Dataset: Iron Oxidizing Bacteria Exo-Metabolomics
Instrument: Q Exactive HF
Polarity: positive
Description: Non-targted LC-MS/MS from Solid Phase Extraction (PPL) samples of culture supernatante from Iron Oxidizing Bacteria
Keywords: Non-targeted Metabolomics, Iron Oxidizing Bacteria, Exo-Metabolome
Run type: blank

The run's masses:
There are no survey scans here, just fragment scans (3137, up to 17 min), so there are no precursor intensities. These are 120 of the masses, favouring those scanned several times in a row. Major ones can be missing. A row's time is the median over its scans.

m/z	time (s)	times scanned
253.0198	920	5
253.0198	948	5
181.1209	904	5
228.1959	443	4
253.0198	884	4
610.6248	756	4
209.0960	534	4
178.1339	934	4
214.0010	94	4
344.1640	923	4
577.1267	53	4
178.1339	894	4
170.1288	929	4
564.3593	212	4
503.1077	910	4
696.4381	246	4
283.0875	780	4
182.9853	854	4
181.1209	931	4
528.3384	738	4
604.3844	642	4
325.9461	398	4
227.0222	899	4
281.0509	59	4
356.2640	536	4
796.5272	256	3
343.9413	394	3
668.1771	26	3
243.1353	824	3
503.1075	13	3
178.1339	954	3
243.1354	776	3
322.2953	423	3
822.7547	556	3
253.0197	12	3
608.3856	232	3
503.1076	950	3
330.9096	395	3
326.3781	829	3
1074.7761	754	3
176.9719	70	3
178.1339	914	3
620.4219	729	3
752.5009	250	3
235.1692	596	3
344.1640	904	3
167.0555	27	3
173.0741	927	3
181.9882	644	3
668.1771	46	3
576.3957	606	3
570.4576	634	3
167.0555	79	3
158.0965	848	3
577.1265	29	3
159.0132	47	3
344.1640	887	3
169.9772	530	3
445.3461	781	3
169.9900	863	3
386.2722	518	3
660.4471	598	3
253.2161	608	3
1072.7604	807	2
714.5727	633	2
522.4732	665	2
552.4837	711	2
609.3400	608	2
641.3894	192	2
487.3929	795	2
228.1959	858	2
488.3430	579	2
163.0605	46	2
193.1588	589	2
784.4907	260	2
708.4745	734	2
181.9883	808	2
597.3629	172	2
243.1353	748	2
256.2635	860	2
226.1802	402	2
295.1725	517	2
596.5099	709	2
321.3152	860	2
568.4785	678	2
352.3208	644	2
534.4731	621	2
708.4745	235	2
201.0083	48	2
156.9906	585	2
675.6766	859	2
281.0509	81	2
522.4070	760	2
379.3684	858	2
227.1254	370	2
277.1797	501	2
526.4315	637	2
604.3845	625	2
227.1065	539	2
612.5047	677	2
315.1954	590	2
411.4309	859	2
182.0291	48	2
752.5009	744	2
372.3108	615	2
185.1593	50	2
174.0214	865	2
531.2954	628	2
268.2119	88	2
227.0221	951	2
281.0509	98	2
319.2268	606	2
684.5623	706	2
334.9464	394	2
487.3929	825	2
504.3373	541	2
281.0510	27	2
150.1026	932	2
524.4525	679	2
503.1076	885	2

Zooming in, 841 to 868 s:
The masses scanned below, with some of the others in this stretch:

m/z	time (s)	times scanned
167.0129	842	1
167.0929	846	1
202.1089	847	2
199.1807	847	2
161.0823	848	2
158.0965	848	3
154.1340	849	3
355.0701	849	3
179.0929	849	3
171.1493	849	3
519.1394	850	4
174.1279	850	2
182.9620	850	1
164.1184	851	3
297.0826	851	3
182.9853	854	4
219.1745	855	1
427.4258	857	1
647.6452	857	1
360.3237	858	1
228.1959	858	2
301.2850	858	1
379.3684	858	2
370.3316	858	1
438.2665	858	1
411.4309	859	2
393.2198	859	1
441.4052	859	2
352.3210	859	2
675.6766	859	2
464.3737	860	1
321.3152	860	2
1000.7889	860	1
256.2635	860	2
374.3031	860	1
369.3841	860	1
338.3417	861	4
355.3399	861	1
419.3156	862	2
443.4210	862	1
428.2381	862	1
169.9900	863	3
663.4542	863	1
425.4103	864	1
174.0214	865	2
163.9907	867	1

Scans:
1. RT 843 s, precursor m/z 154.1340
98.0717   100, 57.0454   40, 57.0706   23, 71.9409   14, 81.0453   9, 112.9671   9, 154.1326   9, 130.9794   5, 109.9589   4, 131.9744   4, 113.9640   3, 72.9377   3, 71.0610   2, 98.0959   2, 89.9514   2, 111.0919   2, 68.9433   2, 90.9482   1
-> Likely formula C8H15N3 ([M+H]+, ion C8H16N3+). Confidence 0.92.
Annotated peaks:
  154.1326 = C8H16N3+ (precursor)
  98.0717 = C4H8N3+ (loss of C4H8)
  81.0453 = C4H5N2+ (loss of C4H11N)
  57.0706 = C4H9+ (loss of C4H7N3)
  57.0454 = C2H5N2+ (loss of C6H11N)

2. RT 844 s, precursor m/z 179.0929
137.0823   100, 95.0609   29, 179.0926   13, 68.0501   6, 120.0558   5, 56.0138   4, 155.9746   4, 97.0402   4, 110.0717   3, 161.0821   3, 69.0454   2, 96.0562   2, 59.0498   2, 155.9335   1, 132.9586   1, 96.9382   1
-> The ion is C8H11N4O+. Confidence 1.00.
Annotated peaks:
  179.0926 = C8H11N4O+ (precursor)
  137.0823 = C6H9N4+ (loss of C2H2O)
  120.0558 = C6H6N3+ (loss of C2H5NO)
  95.0609 = C5H7N2+ (loss of C3H4N2O)
  68.0501 = C4H6N+ (loss of C4H5N3O)

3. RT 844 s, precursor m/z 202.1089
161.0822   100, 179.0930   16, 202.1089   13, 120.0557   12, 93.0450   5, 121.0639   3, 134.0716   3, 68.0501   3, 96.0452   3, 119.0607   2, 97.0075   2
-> The ion is C10H12N5+. Confidence 0.99.
Annotated peaks:
  202.1089 = C10H12N5+ (precursor)
  161.0822 = C8H9N4+ (loss of C2H3N)
  120.0557 = C6H6N3+ (loss of C4H6N2)
  93.0450 = C5H5N2+ (loss of C5H7N3)

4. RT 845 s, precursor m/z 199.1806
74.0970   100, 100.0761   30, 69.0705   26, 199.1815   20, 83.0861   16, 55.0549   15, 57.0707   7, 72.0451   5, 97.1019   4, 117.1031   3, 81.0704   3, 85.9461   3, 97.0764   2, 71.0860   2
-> The ion is C11H23N2O+. Confidence 1.00. Likely class: Organic carbonic acids and derivatives. Possibly formed in the source.
Annotated peaks:
  199.1815 = C11H23N2O+ (precursor)
  100.0761 = C5H10NO+ (loss of C6H13N)
  83.0861 = C6H11+ (loss of C5H12N2O)
  74.0970 = C4H12N+ (loss of C7H11NO)
  72.0451 = C3H6NO+ (loss of C8H17N)
  69.0705 = C5H9+ (loss of C6H14N2O)
  57.0707 = C4H9+ (loss of C7H14N2O)
  55.0549 = C4H7+ (loss of C7H16N2O)

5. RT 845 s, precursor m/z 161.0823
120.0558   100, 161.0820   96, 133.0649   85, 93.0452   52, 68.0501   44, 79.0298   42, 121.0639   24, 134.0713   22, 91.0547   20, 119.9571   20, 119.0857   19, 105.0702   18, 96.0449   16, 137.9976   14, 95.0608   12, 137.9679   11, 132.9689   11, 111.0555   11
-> The ion is C8H9N4+. Confidence 1.00.
Annotated peaks:
  161.0820 = C8H9N4+ (precursor)
  134.0713 = C7H8N3+ (loss of HCN)
  133.0649 = C7H7N3+•
  121.0639 = C6H7N3+•
  120.0558 = C6H6N3+ (loss of C2H3N)
  95.0608 = C5H7N2+ (loss of C3H2N2)
  93.0452 = C5H5N2+ (loss of C3H4N2)
  79.0298 = C4H3N2+ (loss of C4H6N2)
  68.0501 = C4H6N+ (loss of C4H3N3)

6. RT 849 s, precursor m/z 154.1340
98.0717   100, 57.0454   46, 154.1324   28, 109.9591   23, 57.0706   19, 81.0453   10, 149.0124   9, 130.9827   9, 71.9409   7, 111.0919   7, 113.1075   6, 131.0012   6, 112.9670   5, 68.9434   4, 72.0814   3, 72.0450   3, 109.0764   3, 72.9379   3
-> Likely formula C8H15N3 ([M+H]+, ion C8H16N3+). Confidence 0.90.
Annotated peaks:
  113.1075 = C6H13N2+ (loss of C2H3N)
  111.0919 = C6H11N2+ (loss of C2H5N)
  98.0717 = C4H8N3+ (loss of C4H8)
  81.0453 = C4H5N2+ (loss of C4H11N)
  57.0706 = C4H9+ (loss of C4H7N3)
  57.0454 = C2H5N2+ (loss of C6H11N)

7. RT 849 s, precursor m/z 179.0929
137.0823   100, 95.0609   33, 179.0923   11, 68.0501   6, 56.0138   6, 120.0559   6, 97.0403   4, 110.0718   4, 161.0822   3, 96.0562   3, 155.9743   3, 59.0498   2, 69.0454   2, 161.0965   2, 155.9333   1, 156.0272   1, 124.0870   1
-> The ion is C8H11N4O+. Confidence 1.00.
Annotated peaks:
  179.0923 = C8H11N4O+ (precursor)
  137.0823 = C6H9N4+ (loss of C2H2O)
  120.0559 = C6H6N3+ (loss of C2H5NO)
  97.0403 = C4H5N2O+ (loss of C4H6N2)
  95.0609 = C5H7N2+ (loss of C3H4N2O)
  68.0501 = C4H6N+ (loss of C4H5N3O)
  56.0138 = C2H2NO+ (loss of C6H9N3)

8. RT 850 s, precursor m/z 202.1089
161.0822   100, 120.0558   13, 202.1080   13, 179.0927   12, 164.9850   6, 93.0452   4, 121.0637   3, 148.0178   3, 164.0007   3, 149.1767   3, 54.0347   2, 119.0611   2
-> The ion is C10H12N5+. Confidence 1.00.
Annotated peaks:
  202.1080 = C10H12N5+ (precursor)
  161.0822 = C8H9N4+ (loss of C2H3N)
  120.0558 = C6H6N3+ (loss of C4H6N2)

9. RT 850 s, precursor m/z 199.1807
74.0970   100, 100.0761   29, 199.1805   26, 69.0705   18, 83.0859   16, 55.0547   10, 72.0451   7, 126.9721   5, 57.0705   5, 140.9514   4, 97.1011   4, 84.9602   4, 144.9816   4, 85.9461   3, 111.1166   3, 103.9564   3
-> Likely formula C11H22N2O ([M+H]+, ion C11H23N2O+). Confidence 0.94. Likely class: Organic carbonic acids and derivatives.
Annotated peaks:
  199.1805 = C11H23N2O+ (precursor)
  100.0761 = C5H10NO+ (loss of C6H13N)
  83.0859 = C6H11+ (loss of C5H12N2O)
  74.0970 = C4H12N+ (loss of C7H11NO)
  72.0451 = C3H6NO+ (loss of C8H17N)
  69.0705 = C5H9+ (loss of C6H14N2O)
  57.0705 = C4H9+ (loss of C7H14N2O)
  55.0547 = C4H7+ (loss of C7H16N2O)
Possible structures for C11H22N2O [M+H]+ (probability):
  3-cyclohexyl-1,1-diethylurea, CCN(CC)C(=O)NC1CCCCC1, p=0.20
  not listed, p=0.80

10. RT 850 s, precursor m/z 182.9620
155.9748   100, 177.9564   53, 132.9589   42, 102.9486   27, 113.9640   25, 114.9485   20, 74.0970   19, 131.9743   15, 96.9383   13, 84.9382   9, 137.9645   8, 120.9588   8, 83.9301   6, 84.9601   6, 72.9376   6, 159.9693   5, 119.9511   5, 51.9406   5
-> Reads as inorganic or metal-containing ion. Confidence 0.80.

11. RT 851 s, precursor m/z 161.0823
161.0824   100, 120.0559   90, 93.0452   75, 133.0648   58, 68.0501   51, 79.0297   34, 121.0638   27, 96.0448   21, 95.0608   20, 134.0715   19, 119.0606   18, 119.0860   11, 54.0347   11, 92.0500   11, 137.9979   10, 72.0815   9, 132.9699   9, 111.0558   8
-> The ion is C8H9N4+. Confidence 1.00.
Annotated peaks:
  161.0824 = C8H9N4+ (precursor)
  134.0715 = C7H8N3+ (loss of HCN)
  133.0648 = C7H7N3+•
  121.0638 = C6H7N3+•
  120.0559 = C6H6N3+ (loss of C2H3N)
  119.0606 = C7H7N2+ (loss of CH2N2)
  95.0608 = C5H7N2+ (loss of C3H2N2)
  93.0452 = C5H5N2+ (loss of C3H4N2)
  92.0500 = C6H6N+ (loss of C2H3N3)
  79.0297 = C4H3N2+ (loss of C4H6N2)
  68.0501 = C4H6N+ (loss of C4H3N3)
  54.0347 = C3H4N+ (loss of C5H5N3)

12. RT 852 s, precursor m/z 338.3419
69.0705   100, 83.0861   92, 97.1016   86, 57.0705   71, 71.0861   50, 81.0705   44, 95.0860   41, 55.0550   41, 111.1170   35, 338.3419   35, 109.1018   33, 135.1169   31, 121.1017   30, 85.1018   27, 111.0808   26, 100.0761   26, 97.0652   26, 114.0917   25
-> [M+H]+ of FA 22:1 amide, C22H43NO; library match, given at the level the spectrum supports. Class: fatty acid amide.
Annotated peaks:
  338.3419 = C22H44NO+ (precursor)
  135.1169 = C10H15+
  121.1017 = C9H13+
  114.0917 = C6H12NO+
  111.1170 = C8H15+
  111.0808 = C7H11O+
  109.1018 = C8H13+
  100.0761 = C5H10NO+
  97.1016 = C7H13+
  97.0652 = C6H9O+
  95.0860 = C7H11+
  85.1018 = C6H13+
  83.0861 = C6H11+
  81.0705 = C6H9+
  71.0861 = C5H11+
  69.0705 = C5H9+
  57.0705 = C4H9+
  55.0550 = C4H7+

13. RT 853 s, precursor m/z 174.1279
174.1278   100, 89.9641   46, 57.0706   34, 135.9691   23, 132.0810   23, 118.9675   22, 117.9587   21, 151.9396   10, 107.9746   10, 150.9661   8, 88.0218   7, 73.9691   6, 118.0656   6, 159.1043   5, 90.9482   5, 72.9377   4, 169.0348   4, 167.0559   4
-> Ion formula probably C12H16N+.

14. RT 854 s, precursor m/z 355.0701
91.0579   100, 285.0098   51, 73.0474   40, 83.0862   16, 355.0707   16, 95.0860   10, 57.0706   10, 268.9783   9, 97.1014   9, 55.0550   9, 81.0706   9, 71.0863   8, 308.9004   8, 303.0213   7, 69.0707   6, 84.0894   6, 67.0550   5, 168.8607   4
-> Reads as siloxane background ion. Confidence 0.95.

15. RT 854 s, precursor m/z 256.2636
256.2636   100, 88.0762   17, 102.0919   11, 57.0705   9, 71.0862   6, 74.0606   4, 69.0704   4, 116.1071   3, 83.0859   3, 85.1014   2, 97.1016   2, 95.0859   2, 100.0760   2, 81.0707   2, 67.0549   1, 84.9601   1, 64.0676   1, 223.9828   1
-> [M+H]+ of Palmitamide (C16H33NO); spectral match. CCCCCCCCCCCCCCCC(N)=O Lipid shorthand: FA 16:0 amide. The spectrum does not place double bonds or branches. Belongs to Lipids and lipid-like molecules / Fatty Acyls.
Annotated peaks:
  256.2636 = C16H34NO+ (precursor)
  116.1071 = C6H14NO+ (loss of C10H20)
  102.0919 = C5H12NO+ (loss of C11H22)
  100.0760 = C5H10NO+ (loss of C11H24)
  97.1016 = C7H13+ (loss of C9H21NO)
  95.0859 = C7H11+
  88.0762 = C4H10NO+ (loss of C12H24)
  85.1014 = C6H13+ (loss of C10H21NO)
  83.0859 = C6H11+ (loss of C10H23NO)
  81.0707 = C6H9+
  74.0606 = C3H8NO+ (loss of C13H26)
  71.0862 = C5H11+ (loss of C11H23NO)
  69.0704 = C5H9+ (loss of C11H25NO)
  67.0549 = C5H7+
  57.0705 = C4H9+ (loss of C12H25NO)

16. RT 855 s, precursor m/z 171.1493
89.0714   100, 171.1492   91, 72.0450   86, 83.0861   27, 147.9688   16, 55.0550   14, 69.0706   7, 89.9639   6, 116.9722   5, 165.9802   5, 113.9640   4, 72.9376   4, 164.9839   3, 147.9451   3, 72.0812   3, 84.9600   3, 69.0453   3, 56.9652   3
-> Likely formula C9H18N2O ([M+H]+, ion C9H19N2O+). Confidence 0.96.
Annotated peaks:
  171.1492 = C9H19N2O+ (precursor)
  89.0714 = C3H9N2O+ (loss of C6H10)
  83.0861 = C6H11+ (loss of C3H8N2O)
  72.0450 = C3H6NO+ (loss of C6H13N)
  69.0706 = C5H9+ (loss of C4H10N2O)
  55.0550 = C4H7+ (loss of C5H12N2O)
Possible structures for C9H18N2O [M+H]+ (probability):
  3-Cyclohexyl-1,1-dimethylurea, CN(C)C(=O)NC1CCCCC1, p=0.48
  not listed, p=0.52

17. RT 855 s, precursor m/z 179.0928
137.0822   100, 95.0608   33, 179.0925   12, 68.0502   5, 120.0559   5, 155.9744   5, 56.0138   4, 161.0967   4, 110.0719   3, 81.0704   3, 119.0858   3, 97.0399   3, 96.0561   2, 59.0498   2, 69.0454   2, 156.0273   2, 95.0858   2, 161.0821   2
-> The ion is C8H11N4O+. Confidence 1.00.
Annotated peaks:
  179.0925 = C8H11N4O+ (precursor)
  137.0822 = C6H9N4+ (loss of C2H2O)
  120.0559 = C6H6N3+ (loss of C2H5NO)
  95.0608 = C5H7N2+ (loss of C3H4N2O)
  68.0502 = C4H6N+ (loss of C4H5N3O)
  56.0138 = C2H2NO+ (loss of C6H9N3)

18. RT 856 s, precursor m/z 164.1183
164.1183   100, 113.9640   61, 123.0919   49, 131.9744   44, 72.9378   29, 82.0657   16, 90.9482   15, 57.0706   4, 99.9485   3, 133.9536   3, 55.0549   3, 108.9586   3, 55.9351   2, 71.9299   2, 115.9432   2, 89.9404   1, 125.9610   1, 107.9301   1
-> The ion is C9H14N3+. This scan alone may not settle the call.

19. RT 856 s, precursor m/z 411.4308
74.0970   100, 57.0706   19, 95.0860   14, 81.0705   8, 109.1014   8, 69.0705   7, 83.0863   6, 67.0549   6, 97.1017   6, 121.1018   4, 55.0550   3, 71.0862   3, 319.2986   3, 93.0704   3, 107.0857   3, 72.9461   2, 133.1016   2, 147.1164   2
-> [M+NH4]+ of C26H51NO; a weak lead is N-butyldocos-13-enamide, CCCCCCCCC=CCCCCCCCCCCCC(=O)NCCCC or something close to it. Confidence 0.50.
Annotated peaks:
  109.1014 = C8H13+
  97.1017 = C7H13+
  95.0860 = C7H11+
  83.0863 = C6H11+
  81.0705 = C6H9+
  74.0970 = C4H12N+
  69.0705 = C5H9+
  67.0549 = C5H7+
  57.0706 = C4H9+

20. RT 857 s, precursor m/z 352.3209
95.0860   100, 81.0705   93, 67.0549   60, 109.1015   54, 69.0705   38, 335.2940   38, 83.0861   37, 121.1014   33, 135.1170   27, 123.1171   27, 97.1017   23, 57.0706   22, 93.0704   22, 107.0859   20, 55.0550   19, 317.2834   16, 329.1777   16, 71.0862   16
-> The ion is C22H42NO2+. Confidence 1.00. Likely class: Fatty Acyls.
Annotated peaks:
  135.1170 = C10H15+
  123.1171 = C9H15+
  121.1014 = C9H13+
  109.1015 = C8H13+
  107.0859 = C8H11+
  97.1017 = C7H13+
  95.0860 = C7H11+
  93.0704 = C7H9+
  83.0861 = C6H11+
  81.0705 = C6H9+
  71.0862 = C5H11+
  69.0705 = C5H9+
  67.0549 = C5H7+
  57.0706 = C4H9+
  55.0550 = C4H7+

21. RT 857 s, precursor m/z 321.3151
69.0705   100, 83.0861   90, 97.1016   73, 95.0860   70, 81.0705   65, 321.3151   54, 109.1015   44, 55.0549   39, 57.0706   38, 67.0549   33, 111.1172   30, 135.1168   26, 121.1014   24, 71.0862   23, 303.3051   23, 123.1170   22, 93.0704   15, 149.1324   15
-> The ion is C22H41O+. Confidence 1.00. Likely class: Fatty Acyls. Possibly formed in the source.
Annotated peaks:
  321.3151 = C22H41O+ (precursor)
  303.3051 = C22H39+ (loss of H2O)
  149.1324 = C11H17+ (loss of C11H24O)
  135.1168 = C10H15+ (loss of C12H26O)
  123.1170 = C9H15+ (loss of C13H26O)
  121.1014 = C9H13+
  111.1172 = C8H15+
  109.1015 = C8H13+
  97.1016 = C7H13+
  95.0860 = C7H11+
  93.0704 = C7H9+
  83.0861 = C6H11+
  81.0705 = C6H9+
  71.0862 = C5H11+
  69.0705 = C5H9+
  67.0549 = C5H7+
  57.0706 = C4H9+
  55.0549 = C4H7+

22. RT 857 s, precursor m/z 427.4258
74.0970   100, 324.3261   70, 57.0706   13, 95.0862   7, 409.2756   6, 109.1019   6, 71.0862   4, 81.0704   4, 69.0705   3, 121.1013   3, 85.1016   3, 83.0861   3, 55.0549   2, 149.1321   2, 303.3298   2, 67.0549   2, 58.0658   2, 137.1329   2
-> Ion formula probably C26H55N2O2+. Confidence 0.57.
Annotated peaks:
  324.3261 = C21H42NO+ (loss of C5H13NO)
  109.1019 = C8H13+
  95.0862 = C7H11+
  74.0970 = C4H12N+
  71.0862 = C5H11+
  57.0706 = C4H9+

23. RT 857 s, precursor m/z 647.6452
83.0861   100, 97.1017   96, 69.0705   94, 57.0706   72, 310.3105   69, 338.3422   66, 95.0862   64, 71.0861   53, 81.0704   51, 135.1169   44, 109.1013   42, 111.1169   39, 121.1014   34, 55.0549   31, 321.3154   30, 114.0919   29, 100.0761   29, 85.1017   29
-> By mass alone: 135.1169 C10H15+, 121.1014 C9H13+, 114.0919 C6H12NO+, 111.1169 C8H15+, 109.1013 C8H13+, 100.0761 C5H10NO+, 97.1017 C7H13+, 95.0862 C7H11+, 85.1017 C6H13+, 83.0861 C6H11+, 81.0704 C6H9+, 71.0861 C5H11+, 69.0705 C5H9+, 57.0706 C4H9+, 55.0549 C4H7+. No confident formula. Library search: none.

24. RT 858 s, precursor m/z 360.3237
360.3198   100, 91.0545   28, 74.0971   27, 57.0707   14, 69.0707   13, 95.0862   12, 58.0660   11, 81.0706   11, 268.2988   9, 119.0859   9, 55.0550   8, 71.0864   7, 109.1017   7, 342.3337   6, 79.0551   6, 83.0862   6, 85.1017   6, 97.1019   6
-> By mass alone: 119.0859 C9H11+, 109.1017 C8H13+, 97.1019 C7H13+, 95.0862 C7H11+, 91.0545 C7H7+, 85.1017 C6H13+, 83.0862 C6H11+, 81.0706 C6H9+, 74.0971 C4H12N+. No confident formula. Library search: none.

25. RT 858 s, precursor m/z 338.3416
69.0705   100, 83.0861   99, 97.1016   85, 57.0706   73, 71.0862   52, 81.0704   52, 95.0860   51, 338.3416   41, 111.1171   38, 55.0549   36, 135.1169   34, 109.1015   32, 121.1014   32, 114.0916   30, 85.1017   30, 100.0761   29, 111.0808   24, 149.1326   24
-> The ion is C22H44NO+. Confidence 1.00. Likely class: Fatty Acyls. Possibly formed in the source.
Annotated peaks:
  338.3416 = C22H44NO+ (precursor)
  149.1326 = C11H17+
  135.1169 = C10H15+
  121.1014 = C9H13+
  114.0916 = C6H12NO+
  111.1171 = C8H15+
  111.0808 = C7H11O+
  109.1015 = C8H13+
  100.0761 = C5H10NO+
  97.1016 = C7H13+
  95.0860 = C7H11+
  85.1017 = C6H13+
  83.0861 = C6H11+
  81.0704 = C6H9+
  71.0862 = C5H11+
  69.0705 = C5H9+
  57.0706 = C4H9+
  55.0549 = C4H7+

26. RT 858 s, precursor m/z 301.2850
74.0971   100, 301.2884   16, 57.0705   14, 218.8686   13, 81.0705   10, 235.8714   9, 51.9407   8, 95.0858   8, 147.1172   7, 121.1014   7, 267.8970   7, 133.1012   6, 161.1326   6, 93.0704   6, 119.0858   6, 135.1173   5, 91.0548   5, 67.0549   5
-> Ion formula probably C17H37N2O2+. This spectrum alone may not be enough to confirm it. Confidence 0.68.
Annotated peaks:
  301.2884 = C17H37N2O2+ (precursor)
  161.1326 = C12H17+
  147.1172 = C11H15+
  135.1173 = C10H15+
  133.1012 = C10H13+
  121.1014 = C9H13+
  119.0858 = C9H11+
  95.0858 = C7H11+
  93.0704 = C7H9+
  91.0548 = C7H7+
  81.0705 = C6H9+
  74.0971 = C4H12N+
  67.0549 = C5H7+
  57.0705 = C4H9+
Possible structures for C17H36N2O2 [M+H]+ (probability):
  lauramidopropyl dimethylamine oxide, CCCCCCCCCCCC(=O)NCCC[N+](C)(C)[O-], p=0.30
  1-(dodecanoylamino)-N,N-dimethylpropan-1-amine oxide, CCCCCCCCCCCC(=O)NC(CC)[N+](C)(C)[O-], p=0.04
  not listed, p=0.66

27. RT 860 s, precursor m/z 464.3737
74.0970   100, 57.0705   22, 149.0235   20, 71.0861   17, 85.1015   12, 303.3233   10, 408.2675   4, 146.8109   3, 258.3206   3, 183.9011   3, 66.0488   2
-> Ion formula probably C28H50NO4+. Confidence 0.81.
Annotated peaks:
  149.0235 = C8H5O3+
  85.1015 = C6H13+
  71.0861 = C5H11+
  57.0705 = C4H9+

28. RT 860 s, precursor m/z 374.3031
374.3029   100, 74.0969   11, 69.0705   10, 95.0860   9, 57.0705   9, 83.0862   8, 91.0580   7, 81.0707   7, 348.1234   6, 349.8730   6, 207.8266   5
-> The ion is C22H41NNaO2+. This ion alone may not settle the call. Confidence 0.98.
Annotated peaks:
  374.3029 = C22H41NNaO2+ (precursor)
  95.0860 = C7H11+
  83.0862 = C6H11+
  81.0707 = C6H9+
  74.0969 = C4H12N+
  69.0705 = C5H9+
  57.0705 = C4H9+

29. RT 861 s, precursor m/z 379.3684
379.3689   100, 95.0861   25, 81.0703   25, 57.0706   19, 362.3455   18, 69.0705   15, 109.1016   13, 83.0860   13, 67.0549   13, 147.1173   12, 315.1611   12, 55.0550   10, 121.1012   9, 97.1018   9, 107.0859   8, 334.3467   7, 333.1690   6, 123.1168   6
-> The ion is C24H47N2O+. Confidence 0.98.
Annotated peaks:
  379.3689 = C24H47N2O+ (precursor)
  147.1173 = C11H15+
  123.1168 = C9H15+
  121.1012 = C9H13+
  109.1016 = C8H13+
  107.0859 = C8H11+
  97.1018 = C7H13+
  95.0861 = C7H11+
  83.0860 = C6H11+
  81.0703 = C6H9+
  69.0705 = C5H9+
  67.0549 = C5H7+
  57.0706 = C4H9+
  55.0550 = C4H7+

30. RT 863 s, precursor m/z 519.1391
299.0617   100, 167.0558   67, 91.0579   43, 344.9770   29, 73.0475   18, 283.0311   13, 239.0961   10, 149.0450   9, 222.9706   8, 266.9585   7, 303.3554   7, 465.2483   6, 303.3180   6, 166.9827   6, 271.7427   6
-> Reads as siloxane background ion. Confidence 0.95.

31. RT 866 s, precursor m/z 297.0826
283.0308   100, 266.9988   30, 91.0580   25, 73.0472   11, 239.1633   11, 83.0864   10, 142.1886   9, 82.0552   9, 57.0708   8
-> Likely iron adduct ion: FeC10H25O4S+. Confidence 0.68.

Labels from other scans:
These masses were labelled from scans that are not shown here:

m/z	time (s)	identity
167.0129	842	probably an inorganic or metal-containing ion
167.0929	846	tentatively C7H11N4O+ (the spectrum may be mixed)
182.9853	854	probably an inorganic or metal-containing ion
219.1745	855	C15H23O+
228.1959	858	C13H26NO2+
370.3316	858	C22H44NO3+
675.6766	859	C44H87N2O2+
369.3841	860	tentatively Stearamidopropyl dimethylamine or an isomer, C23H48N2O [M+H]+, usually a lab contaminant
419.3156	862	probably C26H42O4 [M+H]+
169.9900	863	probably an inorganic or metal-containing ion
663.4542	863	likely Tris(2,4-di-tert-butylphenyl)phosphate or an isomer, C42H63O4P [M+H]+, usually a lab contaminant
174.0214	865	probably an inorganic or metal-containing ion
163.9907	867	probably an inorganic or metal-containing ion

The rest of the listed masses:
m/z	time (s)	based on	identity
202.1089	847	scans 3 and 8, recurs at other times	C10H12N5+ (perhaps background, or a peak's tail)
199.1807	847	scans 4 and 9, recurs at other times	probably C11H22N2O [M+H]+ (perhaps background, or a peak's tail)
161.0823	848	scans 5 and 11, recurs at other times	C8H9N4+ (perhaps background, or a peak's tail)
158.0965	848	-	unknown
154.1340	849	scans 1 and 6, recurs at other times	probably C8H15N3 [M+H]+ (perhaps background, or a peak's tail)
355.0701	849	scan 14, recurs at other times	probably a siloxane background ion (perhaps background, or a peak's tail)
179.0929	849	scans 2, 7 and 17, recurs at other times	C8H11N4O+ (perhaps background, or a peak's tail)
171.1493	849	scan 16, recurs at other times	probably C9H18N2O [M+H]+ (perhaps background, or a peak's tail)
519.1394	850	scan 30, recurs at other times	probably a siloxane background ion (perhaps background, or a peak's tail)
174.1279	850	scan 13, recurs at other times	tentatively C12H16N+ (perhaps background, or a peak's tail)
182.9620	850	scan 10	probably an inorganic or metal-containing ion
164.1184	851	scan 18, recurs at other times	probably C9H14N3+ (perhaps background, or a peak's tail)
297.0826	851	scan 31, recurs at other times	probably an iron adduct ion (perhaps background, or a peak's tail)
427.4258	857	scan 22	tentatively C26H55N2O2+
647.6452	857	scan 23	unknown
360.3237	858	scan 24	unknown
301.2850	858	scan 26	tentatively C17H37N2O2+
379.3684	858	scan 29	C24H47N2O+
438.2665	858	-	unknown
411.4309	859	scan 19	tentatively N-butyldocos-13-enamide or an isomer, C26H51NO [M+NH4]+, usually a lab contaminant
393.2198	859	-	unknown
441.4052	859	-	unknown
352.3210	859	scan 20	C22H42NO2+
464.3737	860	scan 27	tentatively C28H50NO4+
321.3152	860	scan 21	C22H41O+
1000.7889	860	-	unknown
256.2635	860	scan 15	putatively Palmitamide or an isomer, C16H33NO [M+H]+, usually a lab contaminant
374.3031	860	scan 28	probably C22H41NNaO2+
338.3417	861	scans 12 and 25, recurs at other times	putatively FA 22:1 amide, C22H43NO [M+H]+, usually a lab contaminant (perhaps background, or a peak's tail)
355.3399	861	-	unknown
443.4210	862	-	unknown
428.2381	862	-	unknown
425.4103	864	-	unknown